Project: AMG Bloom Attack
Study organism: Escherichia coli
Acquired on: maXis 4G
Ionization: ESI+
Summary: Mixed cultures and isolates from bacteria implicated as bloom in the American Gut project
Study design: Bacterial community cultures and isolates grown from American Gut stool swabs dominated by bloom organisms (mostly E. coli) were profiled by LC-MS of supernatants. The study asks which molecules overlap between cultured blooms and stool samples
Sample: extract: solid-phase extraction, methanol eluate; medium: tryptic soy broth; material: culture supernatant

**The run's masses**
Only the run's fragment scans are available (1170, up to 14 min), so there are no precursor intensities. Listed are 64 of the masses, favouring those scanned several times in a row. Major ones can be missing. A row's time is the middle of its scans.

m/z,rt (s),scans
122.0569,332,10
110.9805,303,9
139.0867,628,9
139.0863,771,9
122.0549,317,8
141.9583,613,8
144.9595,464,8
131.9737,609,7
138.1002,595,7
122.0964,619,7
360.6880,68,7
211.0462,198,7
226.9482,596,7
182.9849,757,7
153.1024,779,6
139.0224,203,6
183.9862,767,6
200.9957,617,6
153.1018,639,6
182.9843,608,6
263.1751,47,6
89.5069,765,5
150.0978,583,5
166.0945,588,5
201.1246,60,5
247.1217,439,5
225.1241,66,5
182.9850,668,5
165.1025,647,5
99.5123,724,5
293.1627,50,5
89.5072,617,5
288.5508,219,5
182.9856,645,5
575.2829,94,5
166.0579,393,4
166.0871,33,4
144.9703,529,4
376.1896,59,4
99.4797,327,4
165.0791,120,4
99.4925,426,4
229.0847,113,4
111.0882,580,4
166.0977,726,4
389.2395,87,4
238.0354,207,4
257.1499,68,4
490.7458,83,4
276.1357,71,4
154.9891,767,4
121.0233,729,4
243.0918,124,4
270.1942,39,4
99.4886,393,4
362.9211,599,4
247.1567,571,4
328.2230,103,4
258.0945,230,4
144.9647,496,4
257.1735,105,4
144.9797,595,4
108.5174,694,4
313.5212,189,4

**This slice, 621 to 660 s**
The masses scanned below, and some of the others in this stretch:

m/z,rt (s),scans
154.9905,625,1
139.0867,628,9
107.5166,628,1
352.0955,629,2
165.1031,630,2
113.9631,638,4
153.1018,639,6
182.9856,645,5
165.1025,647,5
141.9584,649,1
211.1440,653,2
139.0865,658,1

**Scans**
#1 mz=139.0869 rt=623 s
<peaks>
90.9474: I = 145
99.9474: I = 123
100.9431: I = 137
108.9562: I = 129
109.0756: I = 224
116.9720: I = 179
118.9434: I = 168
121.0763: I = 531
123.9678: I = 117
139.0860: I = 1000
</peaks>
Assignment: Best ion formula, uncertain: C7H11N2O+.

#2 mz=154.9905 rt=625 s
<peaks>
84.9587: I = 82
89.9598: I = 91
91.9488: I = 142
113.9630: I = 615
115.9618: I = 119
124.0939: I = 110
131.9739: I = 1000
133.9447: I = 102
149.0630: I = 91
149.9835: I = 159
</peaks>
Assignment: Reads as inorganic or metal-containing ion. A better scan would help confirm this. Confidence 0.77.

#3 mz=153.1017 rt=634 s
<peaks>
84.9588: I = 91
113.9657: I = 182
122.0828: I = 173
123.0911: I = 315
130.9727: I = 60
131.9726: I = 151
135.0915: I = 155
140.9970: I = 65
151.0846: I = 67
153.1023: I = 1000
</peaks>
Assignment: Best ion formula, uncertain: C8H13N2O+.

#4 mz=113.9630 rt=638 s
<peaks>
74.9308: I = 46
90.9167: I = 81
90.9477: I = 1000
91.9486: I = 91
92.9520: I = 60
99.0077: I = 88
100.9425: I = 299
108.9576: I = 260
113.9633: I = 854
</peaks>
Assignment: Probably not a sample metabolite as such: iron adduct ion, FeC2H4NO+. A better scan would help confirm this. Confidence 0.92.

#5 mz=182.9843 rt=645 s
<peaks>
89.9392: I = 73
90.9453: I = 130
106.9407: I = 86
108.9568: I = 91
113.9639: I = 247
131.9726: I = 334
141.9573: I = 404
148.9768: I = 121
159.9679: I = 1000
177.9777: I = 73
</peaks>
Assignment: Reads as inorganic or metal-containing ion. Confidence 0.80.

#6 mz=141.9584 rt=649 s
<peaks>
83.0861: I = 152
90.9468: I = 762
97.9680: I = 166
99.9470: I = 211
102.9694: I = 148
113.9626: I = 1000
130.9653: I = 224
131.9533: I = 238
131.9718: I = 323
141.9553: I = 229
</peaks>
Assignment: Reads as inorganic or metal-containing ion. A better scan would help confirm this. Confidence 0.78.

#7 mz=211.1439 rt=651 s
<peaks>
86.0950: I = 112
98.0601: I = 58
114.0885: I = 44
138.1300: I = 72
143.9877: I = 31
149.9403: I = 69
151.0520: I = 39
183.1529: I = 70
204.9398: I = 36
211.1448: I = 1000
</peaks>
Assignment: [M+H]+ of C11H18N2O2; a weak lead is Cyclo(proline-leucine), CC(C)CC1NC(=O)C2CCCN2C1=O or something close to it.

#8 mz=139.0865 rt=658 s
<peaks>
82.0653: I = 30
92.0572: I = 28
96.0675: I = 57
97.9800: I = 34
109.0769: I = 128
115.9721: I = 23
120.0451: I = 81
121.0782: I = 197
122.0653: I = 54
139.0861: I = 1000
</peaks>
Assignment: The ion is C7H11N2O+. A better scan would help confirm this.

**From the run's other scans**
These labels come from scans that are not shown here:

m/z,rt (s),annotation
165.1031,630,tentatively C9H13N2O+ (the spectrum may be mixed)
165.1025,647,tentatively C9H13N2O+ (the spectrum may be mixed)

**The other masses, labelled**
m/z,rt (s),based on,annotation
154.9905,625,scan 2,probably an inorganic or metal-containing ion
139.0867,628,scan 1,tentatively C7H11N2O+
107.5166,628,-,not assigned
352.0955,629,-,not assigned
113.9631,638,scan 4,probably an iron adduct ion
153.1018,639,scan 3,tentatively C8H13N2O+
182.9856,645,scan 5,probably an inorganic or metal-containing ion
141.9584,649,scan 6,probably an inorganic or metal-containing ion
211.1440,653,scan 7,"tentatively Cyclo(proline-leucine) or an isomer, C11H18N2O2 [M+H]+"
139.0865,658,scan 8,probably C7H11N2O+